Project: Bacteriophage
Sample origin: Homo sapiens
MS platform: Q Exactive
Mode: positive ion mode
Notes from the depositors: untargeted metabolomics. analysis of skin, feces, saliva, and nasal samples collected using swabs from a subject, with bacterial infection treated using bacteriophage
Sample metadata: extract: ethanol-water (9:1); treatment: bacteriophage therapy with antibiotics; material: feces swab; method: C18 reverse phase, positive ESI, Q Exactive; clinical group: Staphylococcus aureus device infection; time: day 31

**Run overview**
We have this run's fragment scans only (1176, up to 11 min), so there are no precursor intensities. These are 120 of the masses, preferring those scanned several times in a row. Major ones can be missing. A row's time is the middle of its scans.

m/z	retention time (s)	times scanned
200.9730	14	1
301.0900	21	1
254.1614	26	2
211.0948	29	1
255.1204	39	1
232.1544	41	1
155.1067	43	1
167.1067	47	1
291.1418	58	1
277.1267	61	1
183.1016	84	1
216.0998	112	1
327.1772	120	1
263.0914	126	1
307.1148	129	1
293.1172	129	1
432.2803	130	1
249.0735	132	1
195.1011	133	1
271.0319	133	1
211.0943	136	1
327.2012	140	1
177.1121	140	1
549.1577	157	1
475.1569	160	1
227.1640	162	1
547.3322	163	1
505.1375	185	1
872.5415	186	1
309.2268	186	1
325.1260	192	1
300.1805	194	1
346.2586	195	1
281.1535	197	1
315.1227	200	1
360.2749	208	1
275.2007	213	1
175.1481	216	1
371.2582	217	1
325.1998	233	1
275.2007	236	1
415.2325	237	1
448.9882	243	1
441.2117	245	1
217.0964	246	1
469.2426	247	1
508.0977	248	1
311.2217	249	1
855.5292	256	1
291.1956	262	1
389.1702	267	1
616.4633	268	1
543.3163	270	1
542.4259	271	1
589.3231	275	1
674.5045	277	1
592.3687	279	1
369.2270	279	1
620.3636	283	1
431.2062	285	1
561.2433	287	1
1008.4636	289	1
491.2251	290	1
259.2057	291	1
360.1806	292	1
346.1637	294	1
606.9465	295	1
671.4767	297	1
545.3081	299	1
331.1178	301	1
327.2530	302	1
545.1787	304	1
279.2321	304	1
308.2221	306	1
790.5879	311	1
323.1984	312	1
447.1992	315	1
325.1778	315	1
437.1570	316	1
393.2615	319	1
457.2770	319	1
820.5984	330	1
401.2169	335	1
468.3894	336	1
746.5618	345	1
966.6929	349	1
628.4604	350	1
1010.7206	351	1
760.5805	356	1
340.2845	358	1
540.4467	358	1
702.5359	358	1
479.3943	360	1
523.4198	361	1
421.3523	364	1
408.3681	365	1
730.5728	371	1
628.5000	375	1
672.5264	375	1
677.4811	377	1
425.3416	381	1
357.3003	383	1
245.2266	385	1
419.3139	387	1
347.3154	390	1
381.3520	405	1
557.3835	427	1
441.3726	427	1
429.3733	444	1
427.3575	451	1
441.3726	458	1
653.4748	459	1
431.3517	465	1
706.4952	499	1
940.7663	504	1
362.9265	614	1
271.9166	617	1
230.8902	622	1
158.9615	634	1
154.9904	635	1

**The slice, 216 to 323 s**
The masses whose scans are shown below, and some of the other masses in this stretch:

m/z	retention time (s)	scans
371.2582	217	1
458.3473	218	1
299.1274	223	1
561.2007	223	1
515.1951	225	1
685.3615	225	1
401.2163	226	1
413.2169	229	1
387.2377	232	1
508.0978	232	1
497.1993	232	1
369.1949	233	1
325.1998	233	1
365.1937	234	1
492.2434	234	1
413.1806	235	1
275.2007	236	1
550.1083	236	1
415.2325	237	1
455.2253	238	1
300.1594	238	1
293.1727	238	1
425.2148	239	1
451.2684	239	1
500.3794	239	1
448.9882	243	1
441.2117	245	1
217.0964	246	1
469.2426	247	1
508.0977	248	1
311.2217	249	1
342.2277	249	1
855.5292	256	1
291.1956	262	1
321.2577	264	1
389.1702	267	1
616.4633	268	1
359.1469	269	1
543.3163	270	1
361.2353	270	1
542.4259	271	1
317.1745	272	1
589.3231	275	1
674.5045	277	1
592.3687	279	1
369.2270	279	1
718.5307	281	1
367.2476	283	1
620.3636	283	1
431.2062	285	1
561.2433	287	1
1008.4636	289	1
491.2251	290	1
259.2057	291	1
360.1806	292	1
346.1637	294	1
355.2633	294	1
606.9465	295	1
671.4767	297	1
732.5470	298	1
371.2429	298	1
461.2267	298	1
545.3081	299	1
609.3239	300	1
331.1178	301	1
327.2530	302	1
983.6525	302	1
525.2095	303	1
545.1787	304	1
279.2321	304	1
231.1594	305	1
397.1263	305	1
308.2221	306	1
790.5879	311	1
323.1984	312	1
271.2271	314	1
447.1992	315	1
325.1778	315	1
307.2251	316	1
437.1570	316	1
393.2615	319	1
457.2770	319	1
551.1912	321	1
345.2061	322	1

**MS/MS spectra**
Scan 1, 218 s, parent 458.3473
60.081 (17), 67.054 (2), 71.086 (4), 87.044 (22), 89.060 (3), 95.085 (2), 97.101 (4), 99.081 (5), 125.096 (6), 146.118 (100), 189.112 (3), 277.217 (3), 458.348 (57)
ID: Tentative formulas, best first: C25H48NO6+, score 0.84. Assuming C25H48NO6+: fragment formulas: 146.118 C7H16NO2+, 125.096 C8H13O+, 99.081 C6H11O+, 97.101 C7H13+, 87.044 C4H7O2+, 60.081 C3H10N+.

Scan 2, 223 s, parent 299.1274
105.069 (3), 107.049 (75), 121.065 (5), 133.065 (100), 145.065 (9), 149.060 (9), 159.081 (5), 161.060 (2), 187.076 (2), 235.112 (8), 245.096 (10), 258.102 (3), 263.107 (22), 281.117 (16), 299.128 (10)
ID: Level 2: Enterolactone | C18H18O4 | [M+H]+ | O=C1OCC(Cc2cccc(O)c2)C1Cc1cccc(O)c1.
Peak assignments:
- m/z 299.128 precursor
- m/z 281.117 C18H17O3+
- m/z 263.107 C18H15O2+
- m/z 245.096 C18H13O+
- m/z 235.112 C17H15O+
- m/z 187.076 C12H11O2+
- m/z 161.060 C10H9O2+
- m/z 159.081 C11H11O+
- m/z 149.060 C9H9O2+
- m/z 145.065 C10H9O+
- m/z 133.065 C9H9O+
- m/z 121.065 C8H9O+
- m/z 107.049 C7H7O+ from *Cc1cccc(O)c1
- m/z 105.069 C8H9+

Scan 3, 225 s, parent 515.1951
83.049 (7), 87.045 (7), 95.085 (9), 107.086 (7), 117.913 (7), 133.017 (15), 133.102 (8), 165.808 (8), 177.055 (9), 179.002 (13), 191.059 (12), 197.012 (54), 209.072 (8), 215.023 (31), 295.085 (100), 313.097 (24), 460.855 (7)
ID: By mass alone: 107.086 C8H11+, 95.085 C7H11+, 87.045 C4H7O2+, 83.049 C5H7O+.

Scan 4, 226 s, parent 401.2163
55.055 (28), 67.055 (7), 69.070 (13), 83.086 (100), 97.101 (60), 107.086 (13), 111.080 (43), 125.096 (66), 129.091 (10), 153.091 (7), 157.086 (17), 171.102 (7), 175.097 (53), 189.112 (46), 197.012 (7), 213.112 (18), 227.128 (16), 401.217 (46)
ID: Ion formula probably C20H33O8+. Confidence 0.70.
Peak assignments:
- m/z 401.217 precursor
- m/z 227.128 C12H19O4+
- m/z 213.112 C11H17O4+
- m/z 189.112 C9H17O4+
- m/z 175.097 C8H15O4+
- m/z 171.102 C9H15O3+
- m/z 157.086 C8H13O3+
- m/z 153.091 C9H13O2+
- m/z 129.091 C7H13O2+
- m/z 125.096 C8H13O+
- m/z 111.080 C7H11O+
- m/z 107.086 C8H11+
- m/z 97.101 C7H13+
- m/z 83.086 C6H11+
- m/z 69.070 C5H9+
- m/z 67.055 C5H7+
- m/z 55.055 C4H7+

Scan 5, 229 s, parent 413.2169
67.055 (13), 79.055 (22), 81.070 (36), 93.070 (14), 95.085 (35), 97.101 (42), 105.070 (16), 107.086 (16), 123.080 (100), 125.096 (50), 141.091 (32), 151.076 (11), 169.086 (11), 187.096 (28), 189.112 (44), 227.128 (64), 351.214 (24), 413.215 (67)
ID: Formula C21H32O8 ([M+H]+), rings plus double bonds: 6. No structure assigned.
Peak assignments:
- m/z 413.215 precursor
- m/z 227.128 C12H19O4+
- m/z 189.112 C9H17O4+
- m/z 187.096 C9H15O4+
- m/z 169.086 C9H13O3+
- m/z 151.076 C9H11O2+
- m/z 141.091 C8H13O2+
- m/z 125.096 C8H13O+
- m/z 123.080 C8H11O+
- m/z 107.086 C8H11+
- m/z 105.070 C8H9+
- m/z 97.101 C7H13+
- m/z 95.085 C7H11+
- m/z 93.070 C7H9+
- m/z 81.070 C6H9+
- m/z 79.055 C6H7+
- m/z 67.055 C5H7+

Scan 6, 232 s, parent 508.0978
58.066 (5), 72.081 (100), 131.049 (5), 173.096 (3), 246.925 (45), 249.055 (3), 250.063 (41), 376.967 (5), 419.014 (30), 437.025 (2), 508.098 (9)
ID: Tentative formulas, best first: C20H24NNaO11P+, score 0.47; C17H28KNO12P+, score 0.10. By mass alone: 72.081 C4H10N+.

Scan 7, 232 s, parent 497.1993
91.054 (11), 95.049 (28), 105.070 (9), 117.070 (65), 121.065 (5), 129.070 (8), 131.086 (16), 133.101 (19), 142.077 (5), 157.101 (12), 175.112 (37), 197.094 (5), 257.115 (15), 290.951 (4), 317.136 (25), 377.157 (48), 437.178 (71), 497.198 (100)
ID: Ion C22H34NaO11+, likely [M+Na]+ of C22H34O11; structure open. Confidence 0.81.
Peak assignments:
- m/z 497.198 precursor
- m/z 437.178 C20H30NaO9+
- m/z 377.157 C18H26NaO7+
- m/z 317.136 C16H22NaO5+
- m/z 257.115 C14H18NaO3+
- m/z 197.094 C12H14NaO+
- m/z 175.112 C12H15O+
- m/z 157.101 C12H13+
- m/z 133.101 C10H13+
- m/z 131.086 C10H11+
- m/z 129.070 C10H9+
- m/z 121.065 C8H9O+
- m/z 117.070 C9H9+
- m/z 105.070 C8H9+
- m/z 95.049 C6H7O+
- m/z 91.054 C7H7+

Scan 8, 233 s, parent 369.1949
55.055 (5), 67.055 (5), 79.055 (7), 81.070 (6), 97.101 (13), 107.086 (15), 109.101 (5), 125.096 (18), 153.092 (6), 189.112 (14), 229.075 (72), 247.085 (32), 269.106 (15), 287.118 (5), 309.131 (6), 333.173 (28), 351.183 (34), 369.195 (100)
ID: Neutral losses: 2 H2O to 333.173. By mass alone: 153.092 C9H13O2+, 125.096 C8H13O+, 109.101 C8H13+, 107.086 C8H11+, 97.101 C7H13+, 81.070 C6H9+, 79.055 C6H7+, 67.055 C5H7+, 55.055 C4H7+.

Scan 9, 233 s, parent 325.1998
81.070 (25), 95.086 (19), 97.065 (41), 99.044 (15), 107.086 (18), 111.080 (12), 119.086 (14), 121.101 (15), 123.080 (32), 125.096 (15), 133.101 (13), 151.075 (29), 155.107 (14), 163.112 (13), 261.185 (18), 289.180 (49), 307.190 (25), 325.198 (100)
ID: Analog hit: FA 18:2;O3 | [M+H-H2O]+ | delta +13.9793 | +O -H2. Ion formula C18H29O5+. Treat the relationship as a lead only.
Peak assignments:
- m/z 325.198 precursor
- m/z 307.190 C18H27O4+
- m/z 289.180 C18H25O3+
- m/z 163.112 C11H15O+
- m/z 151.075 C9H11O2+
- m/z 133.101 C10H13+
- m/z 125.096 C8H13O+
- m/z 123.080 C8H11O+
- m/z 121.101 C9H13+
- m/z 119.086 C9H11+
- m/z 111.080 C7H11O+
- m/z 107.086 C8H11+
- m/z 97.065 C6H9O+
- m/z 95.086 C7H11+
- m/z 81.070 C6H9+

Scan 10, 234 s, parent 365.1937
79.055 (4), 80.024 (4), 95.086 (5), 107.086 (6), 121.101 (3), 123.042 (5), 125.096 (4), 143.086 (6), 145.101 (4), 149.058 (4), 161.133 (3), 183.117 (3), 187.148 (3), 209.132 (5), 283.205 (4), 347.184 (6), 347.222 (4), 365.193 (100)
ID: Ion C18H30NaO6+, likely [M+Na]+ of C18H30O6; structure open. Confidence 0.72.
Peak assignments:
- m/z 365.193 precursor
- m/z 347.184 C18H28NaO5+
- m/z 209.132 C16H17+
- m/z 187.148 C14H19+
- m/z 183.117 C14H15+
- m/z 161.133 C12H17+
- m/z 149.058 C7H10NaO2+
- m/z 145.101 C11H13+
- m/z 143.086 C11H11+
- m/z 125.096 C8H13O+
- m/z 123.042 C5H8NaO2+
- m/z 121.101 C9H13+
- m/z 107.086 C8H11+
- m/z 95.086 C7H11+
- m/z 79.055 C6H7+

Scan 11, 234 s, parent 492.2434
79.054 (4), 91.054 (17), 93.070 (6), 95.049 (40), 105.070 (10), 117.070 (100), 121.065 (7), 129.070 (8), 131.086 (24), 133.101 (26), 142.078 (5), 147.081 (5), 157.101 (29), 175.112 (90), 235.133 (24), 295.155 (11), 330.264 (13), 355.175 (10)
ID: Elutes with scan 7, and together they fit one molecule, C22H34O11, as [M+Na]+ there and [M+NH4]+ here. The ion is then C22H38NO11+.
Peak assignments:
- m/z 355.175 C18H27O7+
- m/z 330.264 C18H36NO4+
- m/z 295.155 C16H23O5+
- m/z 235.133 C14H19O3+
- m/z 175.112 C12H15O+
- m/z 157.101 C12H13+
- m/z 147.081 C10H11O+
- m/z 133.101 C10H13+
- m/z 131.086 C10H11+
- m/z 129.070 C10H9+
- m/z 121.065 C8H9O+
- m/z 117.070 C9H9+
- m/z 105.070 C8H9+
- m/z 95.049 C6H7O+
- m/z 93.070 C7H9+
- m/z 91.054 C7H7+
- m/z 79.054 C6H7+

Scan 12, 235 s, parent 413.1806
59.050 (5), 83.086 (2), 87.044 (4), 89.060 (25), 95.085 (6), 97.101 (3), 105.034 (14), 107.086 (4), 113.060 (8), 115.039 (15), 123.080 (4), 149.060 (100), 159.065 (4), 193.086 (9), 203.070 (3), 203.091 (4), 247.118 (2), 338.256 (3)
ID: Ion C20H29O9+, likely [M+H]+ of C20H28O9; structure open. Confidence 0.81. Class: Benzene and substituted derivatives.
Peak assignments:
- m/z 203.091 C9H15O5+
- m/z 193.086 C11H13O3+
- m/z 149.060 C9H9O2+
- m/z 123.080 C8H11O+
- m/z 115.039 C5H7O3+
- m/z 113.060 C6H9O2+
- m/z 107.086 C8H11+
- m/z 105.034 C7H5O+
- m/z 95.085 C7H11+
- m/z 89.060 C4H9O2+
- m/z 59.050 C3H7O+

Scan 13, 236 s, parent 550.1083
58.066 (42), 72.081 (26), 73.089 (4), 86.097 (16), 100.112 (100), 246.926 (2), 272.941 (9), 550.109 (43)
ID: Tentative formulas, best first: C22H26NNaO12P+, score 0.32. By mass alone: 100.112 C6H14N+, 86.097 C5H12N+, 72.081 C4H10N+, 58.066 C3H8N+.

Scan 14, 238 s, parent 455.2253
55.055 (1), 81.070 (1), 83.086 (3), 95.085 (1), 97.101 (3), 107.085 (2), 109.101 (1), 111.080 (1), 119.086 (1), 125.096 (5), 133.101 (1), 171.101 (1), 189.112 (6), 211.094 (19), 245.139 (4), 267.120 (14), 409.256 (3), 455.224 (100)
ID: Ion formula probably C21H36NaO9+.
Peak assignments:
- m/z 455.224 precursor
- m/z 267.120 C12H20NaO5+
- m/z 245.139 C12H21O5+
- m/z 211.094 C9H16NaO4+
- m/z 189.112 C9H17O4+
- m/z 171.101 C9H15O3+
- m/z 125.096 C8H13O+
- m/z 119.086 C9H11+
- m/z 109.101 C8H13+
- m/z 107.085 C8H11+
- m/z 97.101 C7H13+
- m/z 95.085 C7H11+
- m/z 83.086 C6H11+
- m/z 55.055 C4H7+

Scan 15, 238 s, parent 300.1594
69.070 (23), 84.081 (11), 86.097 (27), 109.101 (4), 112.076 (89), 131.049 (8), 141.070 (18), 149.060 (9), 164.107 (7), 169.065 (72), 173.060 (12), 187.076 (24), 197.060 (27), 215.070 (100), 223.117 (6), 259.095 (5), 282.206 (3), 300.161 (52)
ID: [M+H]+ of C18H21NO3; best candidate, uncertain: O=C(C=CC=CC=Cc1ccc(O)c(O)c1)N1CCCCC1. Confidence 0.55.
Possible structures for C18H21NO3 [M+H]+ (probability):
- O=C(C=CC=CC=Cc1ccc(O)c(O)c1)N1CCCCC1, p=0.55
- none of these, p=0.45
Peak assignments:
- m/z 300.161 precursor
- m/z 215.070 C13H11O3+
- m/z 197.060 C13H9O2+
- m/z 187.076 C12H11O2+
- m/z 173.060 C11H9O2+
- m/z 169.065 C12H9O+
- m/z 164.107 C10H14NO+
- m/z 149.060 C9H9O2+
- m/z 141.070 C11H9+
- m/z 131.049 C9H7O+
- m/z 112.076 C6H10NO+
- m/z 86.097 C5H12N+
- m/z 84.081 C5H10N+
- m/z 69.070 C5H9+

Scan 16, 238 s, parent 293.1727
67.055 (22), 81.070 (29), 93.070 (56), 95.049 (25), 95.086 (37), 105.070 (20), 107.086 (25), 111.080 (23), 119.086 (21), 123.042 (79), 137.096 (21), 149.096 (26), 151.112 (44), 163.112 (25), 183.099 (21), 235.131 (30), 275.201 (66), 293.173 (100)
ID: Ion formula probably C15H26NaO4+. A better scan would help confirm this. Confidence 0.79.
Peak assignments:
- m/z 293.173 precursor
- m/z 235.131 C12H20NaO3+
- m/z 183.099 C8H16NaO3+
- m/z 163.112 C11H15O+
- m/z 151.112 C10H15O+
- m/z 149.096 C10H13O+
- m/z 137.096 C9H13O+
- m/z 123.042 C5H8NaO2+
- m/z 119.086 C9H11+
- m/z 111.080 C7H11O+
- m/z 107.086 C8H11+
- m/z 105.070 C8H9+
- m/z 95.086 C7H11+
- m/z 95.049 C6H7O+
- m/z 93.070 C7H9+
- m/z 81.070 C6H9+
- m/z 67.055 C5H7+

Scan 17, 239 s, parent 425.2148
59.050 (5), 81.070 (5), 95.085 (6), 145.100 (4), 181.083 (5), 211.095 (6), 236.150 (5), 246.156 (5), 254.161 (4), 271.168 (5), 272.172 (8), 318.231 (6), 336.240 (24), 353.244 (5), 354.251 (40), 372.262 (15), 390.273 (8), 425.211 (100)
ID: By mass alone: 95.085 C7H11+, 81.070 C6H9+, 59.050 C3H7O+.

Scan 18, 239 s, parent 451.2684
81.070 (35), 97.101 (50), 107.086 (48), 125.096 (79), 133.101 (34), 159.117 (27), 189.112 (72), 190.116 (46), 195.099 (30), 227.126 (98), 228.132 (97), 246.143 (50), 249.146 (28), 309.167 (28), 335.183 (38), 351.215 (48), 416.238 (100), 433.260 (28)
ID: By mass alone: 159.117 C12H15+, 133.101 C10H13+, 125.096 C8H13O+, 107.086 C8H11+, 97.101 C7H13+, 81.070 C6H9+.

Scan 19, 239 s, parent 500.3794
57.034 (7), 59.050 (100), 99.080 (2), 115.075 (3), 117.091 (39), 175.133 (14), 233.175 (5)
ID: [M+NH4]+ of C24H50O9, probably PPG (8), CC(O)COC(C)COC(C)COC(C)COC(C)COC(C)COC(C)COC(C)CO. Confidence 0.72.
Possible structures for C24H50O9 [M+NH4]+ (probability):
- PPG (8), CC(O)COC(C)COC(C)COC(C)COC(C)COC(C)COC(C)COC(C)CO, p=0.72
- CC(O)COC(C)COC(C)COC(C)COCC(C)OCC(C)OCC(C)OCC(C)O, p=0.06
- none of these, p=0.22
Peak assignments:
- m/z 233.175 C12H25O4+
- m/z 175.133 C9H19O3+
- m/z 117.091 C6H13O2+
- m/z 59.050 C3H7O+
- m/z 57.034 C3H5O+

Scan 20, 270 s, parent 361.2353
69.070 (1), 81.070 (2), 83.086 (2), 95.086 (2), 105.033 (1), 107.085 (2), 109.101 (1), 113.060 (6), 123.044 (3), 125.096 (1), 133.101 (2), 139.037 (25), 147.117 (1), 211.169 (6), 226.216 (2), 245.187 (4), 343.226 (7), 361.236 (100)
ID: Ion C20H34NaO4+, likely [M+Na]+ of C20H34O4; structure open. Confidence 0.91.
Peak assignments:
- m/z 361.236 precursor
- m/z 343.226 C20H32NaO3+
- m/z 245.187 C15H26NaO+
- m/z 211.169 C13H23O2+
- m/z 147.117 C11H15+
- m/z 139.037 C5H8NaO3+
- m/z 133.101 C10H13+
- m/z 125.096 C8H13O+
- m/z 123.044 C7H7O2+
- m/z 113.060 C6H9O2+
- m/z 109.101 C8H13+
- m/z 107.085 C8H11+
- m/z 105.033 C7H5O+
- m/z 95.086 C7H11+
- m/z 83.086 C6H11+
- m/z 81.070 C6H9+
- m/z 69.070 C5H9+

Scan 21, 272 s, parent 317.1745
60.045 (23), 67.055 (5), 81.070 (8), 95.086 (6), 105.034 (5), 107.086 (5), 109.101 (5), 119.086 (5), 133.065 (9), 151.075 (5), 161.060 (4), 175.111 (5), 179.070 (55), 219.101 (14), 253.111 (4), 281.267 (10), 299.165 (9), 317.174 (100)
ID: Ion C19H25O4+, likely [M+H]+ of C19H24O4; structure open. Confidence 0.81.
Peak assignments:
- m/z 317.174 precursor
- m/z 299.165 C19H23O3+
- m/z 219.101 C13H15O3+
- m/z 179.070 C10H11O3+
- m/z 175.111 C12H15O+
- m/z 161.060 C10H9O2+
- m/z 151.075 C9H11O2+
- m/z 133.065 C9H9O+
- m/z 119.086 C9H11+
- m/z 109.101 C8H13+
- m/z 107.086 C8H11+
- m/z 105.034 C7H5O+
- m/z 95.086 C7H11+
- m/z 81.070 C6H9+
- m/z 67.055 C5H7+

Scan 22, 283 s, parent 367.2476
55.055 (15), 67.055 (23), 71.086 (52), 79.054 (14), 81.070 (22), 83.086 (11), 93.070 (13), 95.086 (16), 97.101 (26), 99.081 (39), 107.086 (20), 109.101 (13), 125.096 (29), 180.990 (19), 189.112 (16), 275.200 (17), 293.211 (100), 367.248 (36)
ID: Ion formula C21H35O5+; adduct and structure open. Confidence 0.96.
Peak assignments:
- m/z 367.248 precursor
- m/z 293.211 C18H29O3+
- m/z 275.200 C18H27O2+
- m/z 189.112 C9H17O4+
- m/z 125.096 C8H13O+
- m/z 109.101 C8H13+
- m/z 107.086 C8H11+
- m/z 99.081 C6H11O+
- m/z 97.101 C7H13+
- m/z 95.086 C7H11+
- m/z 93.070 C7H9+
- m/z 83.086 C6H11+
- m/z 81.070 C6H9+
- m/z 79.054 C6H7+
- m/z 71.086 C5H11+
- m/z 67.055 C5H7+
- m/z 55.055 C4H7+

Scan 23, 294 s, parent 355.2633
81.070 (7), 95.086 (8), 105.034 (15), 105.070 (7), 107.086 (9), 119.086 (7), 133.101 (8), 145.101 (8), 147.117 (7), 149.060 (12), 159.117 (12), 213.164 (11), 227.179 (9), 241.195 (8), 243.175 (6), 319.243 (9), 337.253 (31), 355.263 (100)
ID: Ion formula C24H35O2+; adduct and structure open. Confidence 1.00.
Peak assignments:
- m/z 355.263 precursor
- m/z 337.253 C24H33O+
- m/z 319.243 C24H31+
- m/z 243.175 C17H23O+
- m/z 241.195 C18H25+
- m/z 227.179 C17H23+
- m/z 213.164 C16H21+
- m/z 159.117 C12H15+
- m/z 149.060 C9H9O2+
- m/z 147.117 C11H15+
- m/z 145.101 C11H13+
- m/z 133.101 C10H13+
- m/z 119.086 C9H11+
- m/z 107.086 C8H11+
- m/z 105.070 C8H9+
- m/z 105.034 C7H5O+
- m/z 95.086 C7H11+
- m/z 81.070 C6H9+

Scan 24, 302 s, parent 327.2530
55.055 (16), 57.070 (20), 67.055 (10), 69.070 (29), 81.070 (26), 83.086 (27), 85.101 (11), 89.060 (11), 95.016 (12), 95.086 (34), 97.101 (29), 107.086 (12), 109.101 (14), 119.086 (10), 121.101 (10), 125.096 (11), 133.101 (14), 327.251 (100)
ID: [M+H]+ of C19H34O4. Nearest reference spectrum Nephromopsic acid, CCCCCCCCCCCCCC1OC(=O)C(C)C1C(=O)O; the fit is partial, so an isomer is as likely. Ambiguous: Neodihydroprotolichesterinic acid fits too.
Peak assignments:
- m/z 327.251 precursor
- m/z 133.101 C10H13+
- m/z 121.101 C9H13+
- m/z 119.086 C9H11+
- m/z 109.101 C8H13+
- m/z 107.086 C8H11+
- m/z 97.101 C7H13+
- m/z 95.086 C7H11+
- m/z 85.101 C6H13+
- m/z 83.086 C6H11+
- m/z 81.070 C6H9+
- m/z 69.070 C5H9+
- m/z 67.055 C5H7+
- m/z 57.070 C4H9+
- m/z 55.055 C4H7+

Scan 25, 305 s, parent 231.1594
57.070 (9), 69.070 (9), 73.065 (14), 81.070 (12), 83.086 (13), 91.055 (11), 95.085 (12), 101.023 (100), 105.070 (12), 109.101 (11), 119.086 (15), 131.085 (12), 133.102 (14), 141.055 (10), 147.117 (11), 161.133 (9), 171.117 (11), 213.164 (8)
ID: Ion C12H23O4+, likely [M+H]+ of C12H22O4; structure open. Confidence 1.00.
Possible structures for C12H22O4 [M+H]+ (probability):
- Dibutyl succinate, CCCCOC(=O)CCC(=O)OCCCC, p=0.19
- Di-tert-butyl succinate, CC(C)(C)OC(=O)CCC(=O)OC(C)(C)C, p=0.03
- none of these, p=0.78
Peak assignments:
- m/z 147.117 C11H15+
- m/z 133.102 C10H13+
- m/z 131.085 C10H11+
- m/z 119.086 C9H11+
- m/z 109.101 C8H13+
- m/z 105.070 C8H9+
- m/z 101.023 C4H5O3+
- m/z 95.085 C7H11+
- m/z 91.055 C7H7+
- m/z 83.086 C6H11+
- m/z 81.070 C6H9+
- m/z 73.065 C4H9O+
- m/z 69.070 C5H9+
- m/z 57.070 C4H9+

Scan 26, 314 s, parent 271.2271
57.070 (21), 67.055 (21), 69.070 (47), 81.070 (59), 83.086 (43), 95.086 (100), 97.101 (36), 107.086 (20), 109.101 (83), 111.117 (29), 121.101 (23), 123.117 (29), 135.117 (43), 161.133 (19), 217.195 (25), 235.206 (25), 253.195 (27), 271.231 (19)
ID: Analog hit: 8-hydroxy-8-(3-octyloxiran-2-yl)octanoic acid | CCCCCCCCC1OC1C(O)CCCCCCC(=O)O | [M+H]+ | delta -44.0262 | -C2H4O. That gives C16H30O3 ([M+H]+). The formula is firmer than the structure.
Peak assignments:
- m/z 235.206 C16H27O+
- m/z 217.195 C16H25+
- m/z 135.117 C10H15+
- m/z 123.117 C9H15+
- m/z 121.101 C9H13+
- m/z 111.117 C8H15+
- m/z 109.101 C8H13+
- m/z 107.086 C8H11+
- m/z 97.101 C7H13+
- m/z 95.086 C7H11+
- m/z 83.086 C6H11+
- m/z 81.070 C6H9+
- m/z 69.070 C5H9+
- m/z 67.055 C5H7+
- m/z 57.070 C4H9+

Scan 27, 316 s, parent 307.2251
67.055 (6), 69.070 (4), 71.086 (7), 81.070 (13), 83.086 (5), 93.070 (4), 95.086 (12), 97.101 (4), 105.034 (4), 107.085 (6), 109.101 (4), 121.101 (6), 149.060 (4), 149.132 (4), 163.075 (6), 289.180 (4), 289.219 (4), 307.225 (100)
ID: Ion formula C19H31O3+; adduct and structure open. Confidence 1.00.
Peak assignments:
- m/z 307.225 precursor
- m/z 163.075 C10H11O2+
- m/z 149.132 C11H17+
- m/z 149.060 C9H9O2+
- m/z 121.101 C9H13+
- m/z 109.101 C8H13+
- m/z 107.085 C8H11+
- m/z 105.034 C7H5O+
- m/z 97.101 C7H13+
- m/z 95.086 C7H11+
- m/z 93.070 C7H9+
- m/z 83.086 C6H11+
- m/z 81.070 C6H9+
- m/z 71.086 C5H11+
- m/z 69.070 C5H9+
- m/z 67.055 C5H7+

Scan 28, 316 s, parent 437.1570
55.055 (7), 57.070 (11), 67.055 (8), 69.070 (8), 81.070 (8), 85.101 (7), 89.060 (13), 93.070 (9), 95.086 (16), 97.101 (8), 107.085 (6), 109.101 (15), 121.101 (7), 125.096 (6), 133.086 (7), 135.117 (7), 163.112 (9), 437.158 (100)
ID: Ion C23H26NaO7+, likely [M+Na]+ of C23H26O7; structure open. Confidence 0.90.
Peak assignments:
- m/z 437.158 precursor
- m/z 163.112 C11H15O+
- m/z 135.117 C10H15+
- m/z 133.086 C6H13O3+
- m/z 125.096 C8H13O+
- m/z 121.101 C9H13+
- m/z 109.101 C8H13+
- m/z 107.085 C8H11+
- m/z 97.101 C7H13+
- m/z 95.086 C7H11+
- m/z 93.070 C7H9+
- m/z 89.060 C4H9O2+
- m/z 85.101 C6H13+
- m/z 81.070 C6H9+
- m/z 69.070 C5H9+
- m/z 67.055 C5H7+
- m/z 57.070 C4H9+
- m/z 55.055 C4H7+

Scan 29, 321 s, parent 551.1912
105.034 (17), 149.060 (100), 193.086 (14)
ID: Ion formula C30H31O10+; adduct and structure open. Confidence 0.99.
Peak assignments:
- m/z 193.086 C11H13O3+
- m/z 149.060 C9H9O2+
- m/z 105.034 C7H5O+

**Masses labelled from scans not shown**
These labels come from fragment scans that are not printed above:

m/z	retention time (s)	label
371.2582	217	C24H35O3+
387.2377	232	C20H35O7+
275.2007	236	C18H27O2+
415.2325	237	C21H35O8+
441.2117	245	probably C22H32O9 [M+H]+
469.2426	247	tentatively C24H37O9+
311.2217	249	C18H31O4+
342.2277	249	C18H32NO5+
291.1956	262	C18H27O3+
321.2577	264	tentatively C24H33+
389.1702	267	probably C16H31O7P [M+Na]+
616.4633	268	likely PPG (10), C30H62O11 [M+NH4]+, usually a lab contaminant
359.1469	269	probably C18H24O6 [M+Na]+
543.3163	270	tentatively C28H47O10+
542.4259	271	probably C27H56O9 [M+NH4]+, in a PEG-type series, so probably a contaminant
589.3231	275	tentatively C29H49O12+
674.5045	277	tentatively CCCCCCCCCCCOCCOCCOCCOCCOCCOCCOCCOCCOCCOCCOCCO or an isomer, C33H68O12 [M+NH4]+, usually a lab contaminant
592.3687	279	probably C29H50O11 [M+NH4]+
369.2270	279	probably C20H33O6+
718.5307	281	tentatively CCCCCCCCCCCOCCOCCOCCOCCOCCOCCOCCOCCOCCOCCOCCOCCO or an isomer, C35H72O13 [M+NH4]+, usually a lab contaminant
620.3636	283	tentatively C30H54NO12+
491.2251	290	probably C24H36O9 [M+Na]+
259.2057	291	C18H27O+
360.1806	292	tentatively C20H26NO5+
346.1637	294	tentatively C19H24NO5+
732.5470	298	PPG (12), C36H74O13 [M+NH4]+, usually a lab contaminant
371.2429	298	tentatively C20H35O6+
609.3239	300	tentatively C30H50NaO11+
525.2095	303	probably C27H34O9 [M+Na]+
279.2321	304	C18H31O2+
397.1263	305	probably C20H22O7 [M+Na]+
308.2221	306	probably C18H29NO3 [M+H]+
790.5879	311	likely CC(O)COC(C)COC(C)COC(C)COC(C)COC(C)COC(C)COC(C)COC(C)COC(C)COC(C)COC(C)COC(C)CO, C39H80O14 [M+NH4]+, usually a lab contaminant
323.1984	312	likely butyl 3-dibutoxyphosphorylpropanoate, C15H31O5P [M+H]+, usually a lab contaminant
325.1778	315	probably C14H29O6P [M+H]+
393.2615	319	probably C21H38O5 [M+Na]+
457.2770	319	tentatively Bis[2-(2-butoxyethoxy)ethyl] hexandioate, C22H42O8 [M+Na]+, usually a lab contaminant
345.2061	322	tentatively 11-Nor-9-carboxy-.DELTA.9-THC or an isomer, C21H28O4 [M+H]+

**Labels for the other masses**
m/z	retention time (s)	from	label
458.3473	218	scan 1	unknown
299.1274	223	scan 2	putatively Enterolactone, C18H18O4 [M+H]+
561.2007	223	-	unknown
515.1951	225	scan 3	unknown
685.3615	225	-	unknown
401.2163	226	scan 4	tentatively C20H33O8+
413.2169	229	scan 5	probably C21H32O8 [M+H]+
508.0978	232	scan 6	unknown
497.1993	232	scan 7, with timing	probably [M+Na]+ of the molecule that gives 492.2434 (C22H34O11)
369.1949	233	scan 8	unknown
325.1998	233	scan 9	C18H29O5+
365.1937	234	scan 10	probably C18H30O6 [M+Na]+
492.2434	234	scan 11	probably C22H34O11 [M+NH4]+
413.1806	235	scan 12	probably C20H28O9 [M+H]+
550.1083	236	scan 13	unknown
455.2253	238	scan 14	tentatively C21H36NaO9+
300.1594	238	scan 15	tentatively O=C(C=CC=CC=Cc1ccc(O)c(O)c1)N1CCCCC1, C18H21NO3 [M+H]+
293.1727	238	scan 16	tentatively C15H26NaO4+
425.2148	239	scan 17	unknown
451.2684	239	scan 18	unknown
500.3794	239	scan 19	likely PPG (8), C24H50O9 [M+NH4]+, usually a lab contaminant
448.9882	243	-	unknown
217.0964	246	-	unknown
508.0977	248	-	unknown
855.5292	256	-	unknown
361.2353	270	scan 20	probably C20H34O4 [M+Na]+
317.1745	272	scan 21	probably C19H24O4 [M+H]+
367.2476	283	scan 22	C21H35O5+
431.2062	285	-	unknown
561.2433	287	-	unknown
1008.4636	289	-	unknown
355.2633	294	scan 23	C24H35O2+
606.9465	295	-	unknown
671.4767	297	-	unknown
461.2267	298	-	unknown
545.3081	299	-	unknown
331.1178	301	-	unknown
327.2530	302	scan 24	tentatively Nephromopsic acid or an isomer, C19H34O4 [M+H]+
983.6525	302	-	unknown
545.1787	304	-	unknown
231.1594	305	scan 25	probably C12H22O4 [M+H]+
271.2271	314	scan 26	probably C16H30O3 [M+H]+
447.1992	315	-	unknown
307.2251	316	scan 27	C19H31O3+
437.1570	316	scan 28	probably C23H26O7 [M+Na]+
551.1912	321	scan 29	C30H31O10+

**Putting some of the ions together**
- At 234 s, 2 masses probably come from one molecule, C22H34O11: 492.2434 [M+NH4]+ and 497.1993 [M+Na]+.